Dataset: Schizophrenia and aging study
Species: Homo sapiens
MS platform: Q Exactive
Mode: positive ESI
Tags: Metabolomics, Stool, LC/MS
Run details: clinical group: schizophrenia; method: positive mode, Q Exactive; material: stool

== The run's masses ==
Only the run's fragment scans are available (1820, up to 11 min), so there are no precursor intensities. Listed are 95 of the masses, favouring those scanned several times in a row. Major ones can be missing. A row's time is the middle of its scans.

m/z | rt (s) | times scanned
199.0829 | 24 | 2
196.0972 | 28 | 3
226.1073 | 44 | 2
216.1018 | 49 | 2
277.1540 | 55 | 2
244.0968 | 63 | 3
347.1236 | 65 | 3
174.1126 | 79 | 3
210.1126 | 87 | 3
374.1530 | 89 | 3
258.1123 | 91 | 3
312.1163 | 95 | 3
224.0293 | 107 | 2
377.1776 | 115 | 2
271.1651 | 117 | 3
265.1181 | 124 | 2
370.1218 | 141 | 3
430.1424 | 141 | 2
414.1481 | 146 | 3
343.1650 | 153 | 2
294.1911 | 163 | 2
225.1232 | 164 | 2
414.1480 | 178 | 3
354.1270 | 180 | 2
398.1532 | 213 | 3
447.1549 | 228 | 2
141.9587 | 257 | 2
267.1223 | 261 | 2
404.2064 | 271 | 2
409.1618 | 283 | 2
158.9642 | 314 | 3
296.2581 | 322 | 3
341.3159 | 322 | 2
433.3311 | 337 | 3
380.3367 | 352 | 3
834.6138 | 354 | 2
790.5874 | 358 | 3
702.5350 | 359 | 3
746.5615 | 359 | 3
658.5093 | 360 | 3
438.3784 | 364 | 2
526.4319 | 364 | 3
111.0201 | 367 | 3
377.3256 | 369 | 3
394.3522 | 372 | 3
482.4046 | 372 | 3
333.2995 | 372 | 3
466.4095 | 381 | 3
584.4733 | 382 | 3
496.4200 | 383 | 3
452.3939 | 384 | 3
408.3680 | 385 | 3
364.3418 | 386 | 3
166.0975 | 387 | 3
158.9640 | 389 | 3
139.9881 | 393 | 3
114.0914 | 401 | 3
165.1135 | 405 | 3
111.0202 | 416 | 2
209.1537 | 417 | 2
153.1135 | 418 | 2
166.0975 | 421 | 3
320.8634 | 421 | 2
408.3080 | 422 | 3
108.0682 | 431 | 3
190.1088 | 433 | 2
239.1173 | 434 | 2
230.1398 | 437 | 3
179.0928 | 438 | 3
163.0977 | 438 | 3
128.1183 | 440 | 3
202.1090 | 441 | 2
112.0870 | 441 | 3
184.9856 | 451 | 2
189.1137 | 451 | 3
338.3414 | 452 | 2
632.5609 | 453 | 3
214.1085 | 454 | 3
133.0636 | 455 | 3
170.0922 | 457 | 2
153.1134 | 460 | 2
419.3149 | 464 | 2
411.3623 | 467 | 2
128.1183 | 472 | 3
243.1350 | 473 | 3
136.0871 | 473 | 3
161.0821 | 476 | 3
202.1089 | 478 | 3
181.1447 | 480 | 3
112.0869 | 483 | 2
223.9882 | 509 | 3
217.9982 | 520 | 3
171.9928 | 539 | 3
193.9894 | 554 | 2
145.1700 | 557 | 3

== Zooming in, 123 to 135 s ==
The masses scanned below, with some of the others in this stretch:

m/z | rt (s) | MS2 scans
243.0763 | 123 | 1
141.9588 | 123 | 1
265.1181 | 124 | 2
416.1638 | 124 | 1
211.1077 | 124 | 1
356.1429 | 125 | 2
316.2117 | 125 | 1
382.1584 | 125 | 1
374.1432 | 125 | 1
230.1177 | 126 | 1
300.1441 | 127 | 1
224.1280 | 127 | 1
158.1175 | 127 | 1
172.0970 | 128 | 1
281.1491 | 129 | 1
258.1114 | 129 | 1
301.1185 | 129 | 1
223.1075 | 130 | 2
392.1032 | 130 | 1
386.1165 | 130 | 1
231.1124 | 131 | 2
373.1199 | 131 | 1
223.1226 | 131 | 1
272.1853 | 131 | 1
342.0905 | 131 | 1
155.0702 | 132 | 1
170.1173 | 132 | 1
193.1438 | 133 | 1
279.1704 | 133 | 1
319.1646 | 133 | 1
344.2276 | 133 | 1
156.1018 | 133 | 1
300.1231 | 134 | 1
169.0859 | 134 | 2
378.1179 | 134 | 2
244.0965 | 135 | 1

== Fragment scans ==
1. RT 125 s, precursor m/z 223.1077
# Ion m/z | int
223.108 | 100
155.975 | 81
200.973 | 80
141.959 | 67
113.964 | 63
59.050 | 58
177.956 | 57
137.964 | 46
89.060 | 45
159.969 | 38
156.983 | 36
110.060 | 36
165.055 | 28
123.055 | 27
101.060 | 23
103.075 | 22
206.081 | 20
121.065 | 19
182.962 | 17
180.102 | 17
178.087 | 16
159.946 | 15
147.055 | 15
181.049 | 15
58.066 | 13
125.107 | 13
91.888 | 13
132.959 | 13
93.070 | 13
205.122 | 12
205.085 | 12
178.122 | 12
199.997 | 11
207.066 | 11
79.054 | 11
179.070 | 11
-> The ion is C11H15N2O3+. This scan alone may not settle the call.

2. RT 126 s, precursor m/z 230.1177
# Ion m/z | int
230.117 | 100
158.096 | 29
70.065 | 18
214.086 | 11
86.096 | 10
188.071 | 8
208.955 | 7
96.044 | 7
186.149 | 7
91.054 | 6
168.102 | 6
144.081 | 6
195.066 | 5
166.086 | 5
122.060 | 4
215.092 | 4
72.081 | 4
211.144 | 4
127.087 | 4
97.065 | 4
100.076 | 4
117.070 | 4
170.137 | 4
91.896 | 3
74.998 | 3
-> Tentative composition C14H16NO2+.
Fragment ions: 230.117 C14H16NO2+ precursor; 214.086 C13H12NO2+ loss of CH4; 188.071 C11H10NO2+ loss of C3H6; 166.086 C9H12NO2+ loss of C5H4; 158.096 C11H12N+ loss of C3H4O2; 144.081 C10H10N+ loss of C4H6O2; 122.060 C7H8NO+; 117.070 C9H9+; 100.076 C5H10NO+; 97.065 C6H9O+; 96.044 C5H6NO+; 91.054 C7H7+; 72.081 C4H10N+; 70.065 C4H8N+

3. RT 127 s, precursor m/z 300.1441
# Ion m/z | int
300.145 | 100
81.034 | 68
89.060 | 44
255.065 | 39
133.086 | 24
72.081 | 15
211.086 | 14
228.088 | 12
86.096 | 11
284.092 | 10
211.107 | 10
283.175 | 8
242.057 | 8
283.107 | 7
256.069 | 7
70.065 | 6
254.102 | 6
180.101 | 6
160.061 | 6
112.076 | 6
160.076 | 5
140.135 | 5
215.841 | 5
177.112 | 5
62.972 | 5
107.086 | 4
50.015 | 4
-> Tentative composition C14H22NO6+. The call may need more than this one scan.
Fragment ions: 300.145 C14H22NO6+ precursor; 254.102 C12H16NO5+ loss of C2H6O; 180.101 C10H14NO2+; 177.112 C8H17O4+; 160.076 C10H10NO+; 160.061 C6H10NO4+; 133.086 C6H13O3+; 112.076 C6H10NO+; 107.086 C8H11+; 89.060 C4H9O2+; 86.096 C5H12N+; 81.034 C5H5O+; 72.081 C4H10N+; 70.065 C4H8N+

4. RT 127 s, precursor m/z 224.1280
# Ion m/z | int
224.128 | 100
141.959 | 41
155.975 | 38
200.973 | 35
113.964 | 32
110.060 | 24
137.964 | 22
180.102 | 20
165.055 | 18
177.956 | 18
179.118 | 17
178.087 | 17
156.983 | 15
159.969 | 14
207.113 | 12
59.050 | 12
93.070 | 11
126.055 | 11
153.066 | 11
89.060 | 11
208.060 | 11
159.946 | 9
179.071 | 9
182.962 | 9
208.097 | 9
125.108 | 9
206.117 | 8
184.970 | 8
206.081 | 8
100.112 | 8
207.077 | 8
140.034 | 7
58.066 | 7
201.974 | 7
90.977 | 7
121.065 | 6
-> Tentative composition C12H18NO3+. This scan alone may not settle the call. Much of the strong signal is not assigned to this ion.

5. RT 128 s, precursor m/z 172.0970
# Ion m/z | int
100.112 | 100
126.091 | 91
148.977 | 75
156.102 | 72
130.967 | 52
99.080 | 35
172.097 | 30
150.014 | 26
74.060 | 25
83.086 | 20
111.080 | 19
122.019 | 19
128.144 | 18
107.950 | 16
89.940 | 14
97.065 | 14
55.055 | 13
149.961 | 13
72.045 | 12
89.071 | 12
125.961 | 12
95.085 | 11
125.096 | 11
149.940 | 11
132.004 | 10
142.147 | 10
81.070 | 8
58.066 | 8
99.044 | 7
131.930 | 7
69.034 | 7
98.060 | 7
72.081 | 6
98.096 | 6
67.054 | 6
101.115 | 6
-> Likely formula C8H13NO3 ([M+H]+, ion C8H14NO3+).

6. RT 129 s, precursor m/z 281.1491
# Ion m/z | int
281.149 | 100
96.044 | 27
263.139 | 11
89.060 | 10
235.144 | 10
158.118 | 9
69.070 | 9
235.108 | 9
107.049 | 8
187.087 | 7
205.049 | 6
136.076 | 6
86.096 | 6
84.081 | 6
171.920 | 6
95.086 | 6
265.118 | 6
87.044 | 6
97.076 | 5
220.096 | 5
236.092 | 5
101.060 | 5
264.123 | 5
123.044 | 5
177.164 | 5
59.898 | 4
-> Likely formula C14H20N2O4 ([M+H]+, ion C14H21N2O4+).
Fragment ions: 281.149 C14H21N2O4+ precursor; 265.118 C13H17N2O4+ loss of CH4; 264.123 C14H18NO4+ loss of NH3; 263.139 C14H19N2O3+ loss of H2O; 236.092 C12H14NO4+ loss of C2H7N; 235.144 C13H19N2O2+ loss of CH2O2; 235.108 C12H15N2O3+ loss of C2H6O; 187.087 C11H11N2O+; 177.164 C13H21+; 158.118 C8H16NO2+; 136.076 C8H10NO+; 123.044 C7H7O2+; 107.049 C7H7O+; 101.060 C5H9O2+; 97.076 C5H9N2+; 96.044 C5H6NO+; 95.086 C7H11+; 87.044 C4H7O2+; 86.096 C5H12N+; 84.081 C5H10N+; 69.070 C5H9+

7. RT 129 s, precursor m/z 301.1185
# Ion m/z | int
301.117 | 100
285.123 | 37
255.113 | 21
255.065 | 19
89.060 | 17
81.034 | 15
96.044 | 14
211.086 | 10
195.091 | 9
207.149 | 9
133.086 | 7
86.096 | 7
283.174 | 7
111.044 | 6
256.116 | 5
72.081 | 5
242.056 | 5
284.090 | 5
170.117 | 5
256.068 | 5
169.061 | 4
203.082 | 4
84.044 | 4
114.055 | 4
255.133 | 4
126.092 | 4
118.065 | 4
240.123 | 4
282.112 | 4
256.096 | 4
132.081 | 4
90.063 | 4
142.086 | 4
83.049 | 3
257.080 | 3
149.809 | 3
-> Tentative composition C16H17N2O4+. This scan alone may not settle the call.
Fragment ions: 301.117 C16H17N2O4+ precursor; 257.080 C15H13O4+ loss of CH4N2; 256.096 C15H14NO3+ loss of CH3NO; 255.113 C15H15N2O2+ loss of CH2O2; 255.065 C15H11O4+ loss of CH6N2; 211.086 C13H11N2O+ loss of C3H6O3; 203.082 C11H11N2O2+ loss of C5H6O2; 195.091 C13H11N2+; 169.061 C7H9N2O3+; 142.086 C7H12NO2+; 132.081 C9H10N+; 126.092 C7H12NO+; 118.065 C8H8N+; 114.055 C5H8NO2+; 111.044 C6H7O2+; 96.044 C5H6NO+; 84.044 C4H6NO+; 83.049 C5H7O+; 81.034 C5H5O+; 72.081 C4H10N+

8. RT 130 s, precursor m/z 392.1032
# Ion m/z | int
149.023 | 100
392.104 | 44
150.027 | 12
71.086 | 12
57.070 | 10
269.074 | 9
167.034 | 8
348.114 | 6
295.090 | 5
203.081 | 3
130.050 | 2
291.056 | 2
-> Likely formula C19H19N3O3S ([M+Na]+, ion C19H19N3NaO3S+). This ion alone may not settle the call.
Fragment ions: 392.104 C19H19N3NaO3S+ precursor; 348.114 C18H19N3NaOS+ loss of CO2; 295.090 C17H15N2OS+ loss of C2H4NNaO2; 269.074 C15H13N2OS+; 149.023 C8H5O3+; 71.086 C5H11+; 57.070 C4H9+

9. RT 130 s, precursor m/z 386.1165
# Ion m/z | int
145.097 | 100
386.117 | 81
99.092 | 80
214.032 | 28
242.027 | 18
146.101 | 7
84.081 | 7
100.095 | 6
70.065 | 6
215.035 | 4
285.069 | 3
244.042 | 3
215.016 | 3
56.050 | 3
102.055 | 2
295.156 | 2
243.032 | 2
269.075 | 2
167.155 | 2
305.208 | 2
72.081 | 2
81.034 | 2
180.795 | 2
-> Tentative formulas, best first: C19H20N3O4S+, score 0.90. Top candidate: [M+H]+ of C19H19N3O4S. Assuming C19H20N3O4S+: peaks explained: 242.027 C13H8NO2S+, 214.032 C12H8NOS+, 145.097 C6H13N2O2+, 99.092 C5H11N2+, 84.081 C5H10N+, 70.065 C4H8N+.

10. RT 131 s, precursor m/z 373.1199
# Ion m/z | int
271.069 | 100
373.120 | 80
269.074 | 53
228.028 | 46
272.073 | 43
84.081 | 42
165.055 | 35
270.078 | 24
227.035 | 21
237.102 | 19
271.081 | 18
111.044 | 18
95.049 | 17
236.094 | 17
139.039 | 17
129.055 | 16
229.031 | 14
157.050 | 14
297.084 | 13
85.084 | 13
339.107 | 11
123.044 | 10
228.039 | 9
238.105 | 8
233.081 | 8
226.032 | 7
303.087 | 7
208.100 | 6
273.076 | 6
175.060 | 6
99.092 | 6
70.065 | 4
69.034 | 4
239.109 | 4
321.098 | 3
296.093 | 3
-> By mass alone: 157.050 C7H9O4+, 139.039 C7H7O3+, 129.055 C6H9O3+, 123.044 C7H7O2+, 111.044 C6H7O2+, 99.092 C5H11N2+, 95.049 C6H7O+, 84.081 C5H10N+. Often a marker: 84.081 (lysine or pipecolate immonium); isomers are possible.

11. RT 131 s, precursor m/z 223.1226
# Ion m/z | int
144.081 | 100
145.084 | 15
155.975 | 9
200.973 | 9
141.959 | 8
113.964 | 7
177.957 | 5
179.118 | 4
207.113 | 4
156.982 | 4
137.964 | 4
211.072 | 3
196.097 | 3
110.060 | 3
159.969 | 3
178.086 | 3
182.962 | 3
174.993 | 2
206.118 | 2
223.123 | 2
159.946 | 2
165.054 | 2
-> Tentative formulas, best first: C15H15N2+, score 0.28. By mass alone: 144.081 C10H10N+.

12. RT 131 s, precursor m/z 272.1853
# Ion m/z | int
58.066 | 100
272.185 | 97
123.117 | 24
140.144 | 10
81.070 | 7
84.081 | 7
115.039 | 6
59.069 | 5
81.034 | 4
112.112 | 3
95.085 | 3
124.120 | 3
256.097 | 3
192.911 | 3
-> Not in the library, but it fragments like 2,2,6,6-Tetramethyl-4-piperidinyl methacrylate (C=C(C)C(=O)OC1CC(C)(C)NC(C)(C)C1) offset by +46.0055 = +CH2O2. That gives C14H25NO4 ([M+H]+). The formula is firmer than the structure.
Fragment ions: 272.185 C14H26NO4+ precursor; 140.144 C9H18N+; 123.117 C9H15+; 115.039 C5H7O3+; 95.085 C7H11+; 84.081 C5H10N+; 81.070 C6H9+; 58.066 C3H8N+

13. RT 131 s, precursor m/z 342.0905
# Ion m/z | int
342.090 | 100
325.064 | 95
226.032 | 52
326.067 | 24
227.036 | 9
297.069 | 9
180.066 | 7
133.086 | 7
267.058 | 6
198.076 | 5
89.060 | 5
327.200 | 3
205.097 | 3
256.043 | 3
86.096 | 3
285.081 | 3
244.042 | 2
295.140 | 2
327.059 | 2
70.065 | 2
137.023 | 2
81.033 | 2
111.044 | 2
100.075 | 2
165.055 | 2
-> Tentative composition C17H16N3O3S+.
Fragment ions: 342.090 C17H16N3O3S+ precursor; 325.064 C17H13N2O3S+ loss of NH3; 297.069 C16H13N2O2S+ loss of CH3NO; 267.058 C15H11N2OS+ loss of C2H5NO2; 226.032 C13H8NOS+; 180.066 C9H10NO3+

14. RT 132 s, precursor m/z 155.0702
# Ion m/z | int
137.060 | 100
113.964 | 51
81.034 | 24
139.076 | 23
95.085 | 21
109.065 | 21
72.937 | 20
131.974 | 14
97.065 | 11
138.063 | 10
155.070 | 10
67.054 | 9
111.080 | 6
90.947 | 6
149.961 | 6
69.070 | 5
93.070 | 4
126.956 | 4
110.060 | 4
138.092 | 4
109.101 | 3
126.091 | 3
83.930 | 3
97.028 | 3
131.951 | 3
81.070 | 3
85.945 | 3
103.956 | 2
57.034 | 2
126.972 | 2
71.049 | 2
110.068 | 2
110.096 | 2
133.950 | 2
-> Likely formula C8H10O3 ([M+H]+, ion C8H11O3+).
Fragment ions: 155.070 C8H11O3+ precursor; 137.060 C8H9O2+ loss of H2O; 111.080 C7H11O+ loss of CO2; 109.065 C7H9O+ loss of CH2O2; 97.065 C6H9O+ loss of C2H2O2; 81.034 C5H5O+ loss of C3H6O2; 69.070 C5H9+ loss of C3H2O3; 67.054 C5H7+ loss of C3H4O3

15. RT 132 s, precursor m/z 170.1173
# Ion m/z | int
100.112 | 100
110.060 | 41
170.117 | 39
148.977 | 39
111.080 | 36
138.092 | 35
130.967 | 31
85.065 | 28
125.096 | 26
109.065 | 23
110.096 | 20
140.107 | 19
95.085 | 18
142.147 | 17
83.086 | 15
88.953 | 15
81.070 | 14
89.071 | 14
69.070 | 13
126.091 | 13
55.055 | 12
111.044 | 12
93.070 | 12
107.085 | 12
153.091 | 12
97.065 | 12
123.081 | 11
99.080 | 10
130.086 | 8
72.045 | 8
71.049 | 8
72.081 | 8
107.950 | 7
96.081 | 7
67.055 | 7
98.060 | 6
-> Likely formula C9H15NO2 ([M+H]+, ion C9H16NO2+).
Fragment ions: 170.117 C9H16NO2+ precursor; 153.091 C9H13O2+ loss of NH3; 140.107 C8H14NO+ loss of CH2O; 138.092 C8H12NO+ loss of CH4O; 130.086 C6H12NO2+ loss of C3H4; 126.091 C7H12NO+ loss of C2H4O; 125.096 C8H13O+ loss of CH3NO; 123.081 C8H11O+ loss of CH5NO; 111.080 C7H11O+ loss of C2H5NO; 111.044 C6H7O2+ loss of C3H9N; 110.096 C7H12N+ loss of C2H4O2; 110.060 C6H8NO+ loss of C3H8O; 109.065 C7H9O+ loss of C2H7NO; 107.085 C8H11+ loss of CH5NO2; 100.112 C6H14N+ loss of C3H2O2; 99.080 C6H11O+ loss of C3H5NO; 98.060 C5H8NO+ loss of C4H8O; 97.065 C6H9O+ loss of C3H7NO; 96.081 C6H10N+ loss of C3H6O2; 95.085 C7H11+ loss of C2H5NO2; 93.070 C7H9+ loss of C2H7NO2; 85.065 C5H9O+ loss of C4H7NO; 83.086 C6H11+ loss of C3H5NO2; 81.070 C6H9+ loss of C3H7NO2; 72.081 C4H10N+ loss of C5H6O2; 72.045 C3H6NO+ loss of C6H10O; 71.049 C4H7O+ loss of C5H9NO; 69.070 C5H9+; 67.055 C5H7+; 55.055 C4H7+

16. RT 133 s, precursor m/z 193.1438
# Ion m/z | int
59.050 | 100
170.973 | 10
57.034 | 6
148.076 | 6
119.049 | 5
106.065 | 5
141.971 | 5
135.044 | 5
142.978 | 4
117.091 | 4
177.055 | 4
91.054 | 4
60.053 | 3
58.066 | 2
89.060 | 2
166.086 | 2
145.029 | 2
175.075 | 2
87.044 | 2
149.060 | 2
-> Tentative composition C9H21O4+. Likely class: Organooxygen compounds.
Fragment ions: 117.091 C6H13O2+ loss of C3H8O2; 59.050 C3H7O+; 57.034 C3H5O+
Ranked candidates for C9H20O4 [M+H]+: 2-[2-(2-hydroxypropoxy)propoxy]propan-1-ol, CC(O)COC(C)COC(C)CO (16%); 3-[3-(3-hydroxypropoxy)propoxy]propan-1-ol, OCCCOCCCOCCCO (11%); not listed (73%)

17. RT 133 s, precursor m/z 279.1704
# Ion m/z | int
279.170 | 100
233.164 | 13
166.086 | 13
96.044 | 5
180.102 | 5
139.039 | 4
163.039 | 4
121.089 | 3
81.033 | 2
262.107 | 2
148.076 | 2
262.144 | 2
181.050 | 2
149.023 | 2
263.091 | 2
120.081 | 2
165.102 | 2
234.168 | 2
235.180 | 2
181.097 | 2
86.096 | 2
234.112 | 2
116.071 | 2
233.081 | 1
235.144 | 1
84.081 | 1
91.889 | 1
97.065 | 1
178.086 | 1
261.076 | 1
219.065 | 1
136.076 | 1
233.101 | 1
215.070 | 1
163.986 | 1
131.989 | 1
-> The ion is C15H23N2O3+.
Fragment ions: 279.170 C15H23N2O3+ precursor; 262.144 C15H20NO3+ loss of NH3; 235.180 C14H23N2O+ loss of CO2; 235.144 C13H19N2O2+ loss of C2H4O; 234.112 C13H16NO3+ loss of C2H7N; 233.164 C14H21N2O+ loss of CH2O2; 181.097 C9H13N2O2+ loss of C6H10O; 180.102 C10H14NO2+ loss of C5H9NO; 178.086 C10H12NO2+; 166.086 C9H12NO2+; 165.102 C9H13N2O+; 163.039 C9H7O3+; 149.023 C8H5O3+; 148.076 C9H10NO+; 139.039 C7H7O3+; 136.076 C8H10NO+; 121.089 C8H11N+•; 120.081 C8H10N+; 116.071 C5H10NO2+; 97.065 C6H9O+; 96.044 C5H6NO+; 86.096 C5H12N+; 84.081 C5H10N+; 81.033 C5H5O+

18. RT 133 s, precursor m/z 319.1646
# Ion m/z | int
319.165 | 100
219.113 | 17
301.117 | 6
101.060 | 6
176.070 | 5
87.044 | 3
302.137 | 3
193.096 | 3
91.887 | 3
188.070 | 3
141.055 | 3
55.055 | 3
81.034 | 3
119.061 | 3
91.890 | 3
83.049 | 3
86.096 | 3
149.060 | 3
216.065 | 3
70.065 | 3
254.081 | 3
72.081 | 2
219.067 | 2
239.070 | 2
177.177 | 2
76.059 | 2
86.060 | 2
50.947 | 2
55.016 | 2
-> Tentative composition C17H23N2O4+.
Fragment ions: 319.165 C17H23N2O4+ precursor; 219.113 C12H15N2O2+; 219.067 C15H9NO+•; 216.065 C12H10NO3+; 188.070 C11H10NO2+; 176.070 C10H10NO2+; 149.060 C9H9O2+; 141.055 C7H9O3+; 119.061 C7H7N2+; 101.060 C5H9O2+; 87.044 C4H7O2+; 86.096 C5H12N+; 86.060 C4H8NO+; 83.049 C5H7O+; 81.034 C5H5O+; 72.081 C4H10N+; 70.065 C4H8N+; 55.055 C4H7+

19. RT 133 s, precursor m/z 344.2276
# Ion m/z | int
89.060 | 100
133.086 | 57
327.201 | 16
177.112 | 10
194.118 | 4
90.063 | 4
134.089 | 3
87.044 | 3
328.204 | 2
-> heptaethylene glycol, OCCOCCOCCOCCOCCOCCOCCO; C14H30O8, [M+NH4]+. No standard was run. Likely class: Organooxygen compounds.
Fragment ions: 327.201 C14H31O8+ loss of NH3; 177.112 C8H17O4+ (piece *CCOCCOCCOCCO); 133.086 C6H13O3+ (piece *CCOCCOCCO); 89.060 C4H9O2+ (piece *CCOCCO)
Ranked candidates for C14H30O8 [M+NH4]+: heptaethylene glycol, OCCOCCOCCOCCOCCOCCOCCO (96%); not listed (4%)

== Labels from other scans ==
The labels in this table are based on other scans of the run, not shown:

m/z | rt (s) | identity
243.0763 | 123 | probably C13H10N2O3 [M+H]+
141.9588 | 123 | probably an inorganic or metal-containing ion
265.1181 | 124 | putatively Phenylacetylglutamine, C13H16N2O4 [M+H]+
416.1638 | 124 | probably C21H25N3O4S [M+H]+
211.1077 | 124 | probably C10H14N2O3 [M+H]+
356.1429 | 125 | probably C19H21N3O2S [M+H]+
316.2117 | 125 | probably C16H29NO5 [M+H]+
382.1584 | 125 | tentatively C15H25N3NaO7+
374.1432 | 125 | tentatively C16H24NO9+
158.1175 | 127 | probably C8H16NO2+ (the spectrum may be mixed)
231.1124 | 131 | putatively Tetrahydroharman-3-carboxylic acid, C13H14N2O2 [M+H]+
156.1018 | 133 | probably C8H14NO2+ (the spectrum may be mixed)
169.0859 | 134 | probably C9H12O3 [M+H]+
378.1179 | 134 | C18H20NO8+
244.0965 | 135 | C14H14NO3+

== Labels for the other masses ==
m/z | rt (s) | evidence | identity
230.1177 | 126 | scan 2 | tentatively C14H16NO2+
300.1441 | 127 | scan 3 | tentatively C14H22NO6+
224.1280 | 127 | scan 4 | tentatively C12H18NO3+ (the spectrum may be mixed)
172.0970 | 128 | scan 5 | probably C8H13NO3 [M+H]+
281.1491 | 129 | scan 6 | probably C14H20N2O4 [M+H]+
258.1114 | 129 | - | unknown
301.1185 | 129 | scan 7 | tentatively C16H17N2O4+
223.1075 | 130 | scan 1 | probably C11H15N2O3+
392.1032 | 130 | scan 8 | probably C19H19N3O3S [M+Na]+
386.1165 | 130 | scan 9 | unknown
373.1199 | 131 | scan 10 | unknown
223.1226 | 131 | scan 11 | unknown
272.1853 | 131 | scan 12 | probably C14H25NO4 [M+H]+
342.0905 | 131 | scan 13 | tentatively C17H16N3O3S+
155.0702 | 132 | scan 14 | probably C8H10O3 [M+H]+
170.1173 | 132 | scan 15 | probably C9H15NO2 [M+H]+
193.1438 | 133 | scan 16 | tentatively C9H21O4+
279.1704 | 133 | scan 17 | C15H23N2O3+
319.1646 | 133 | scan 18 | tentatively C17H23N2O4+
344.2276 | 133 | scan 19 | heptaethylene glycol, C14H30O8 [M+NH4]+, usually a lab contaminant
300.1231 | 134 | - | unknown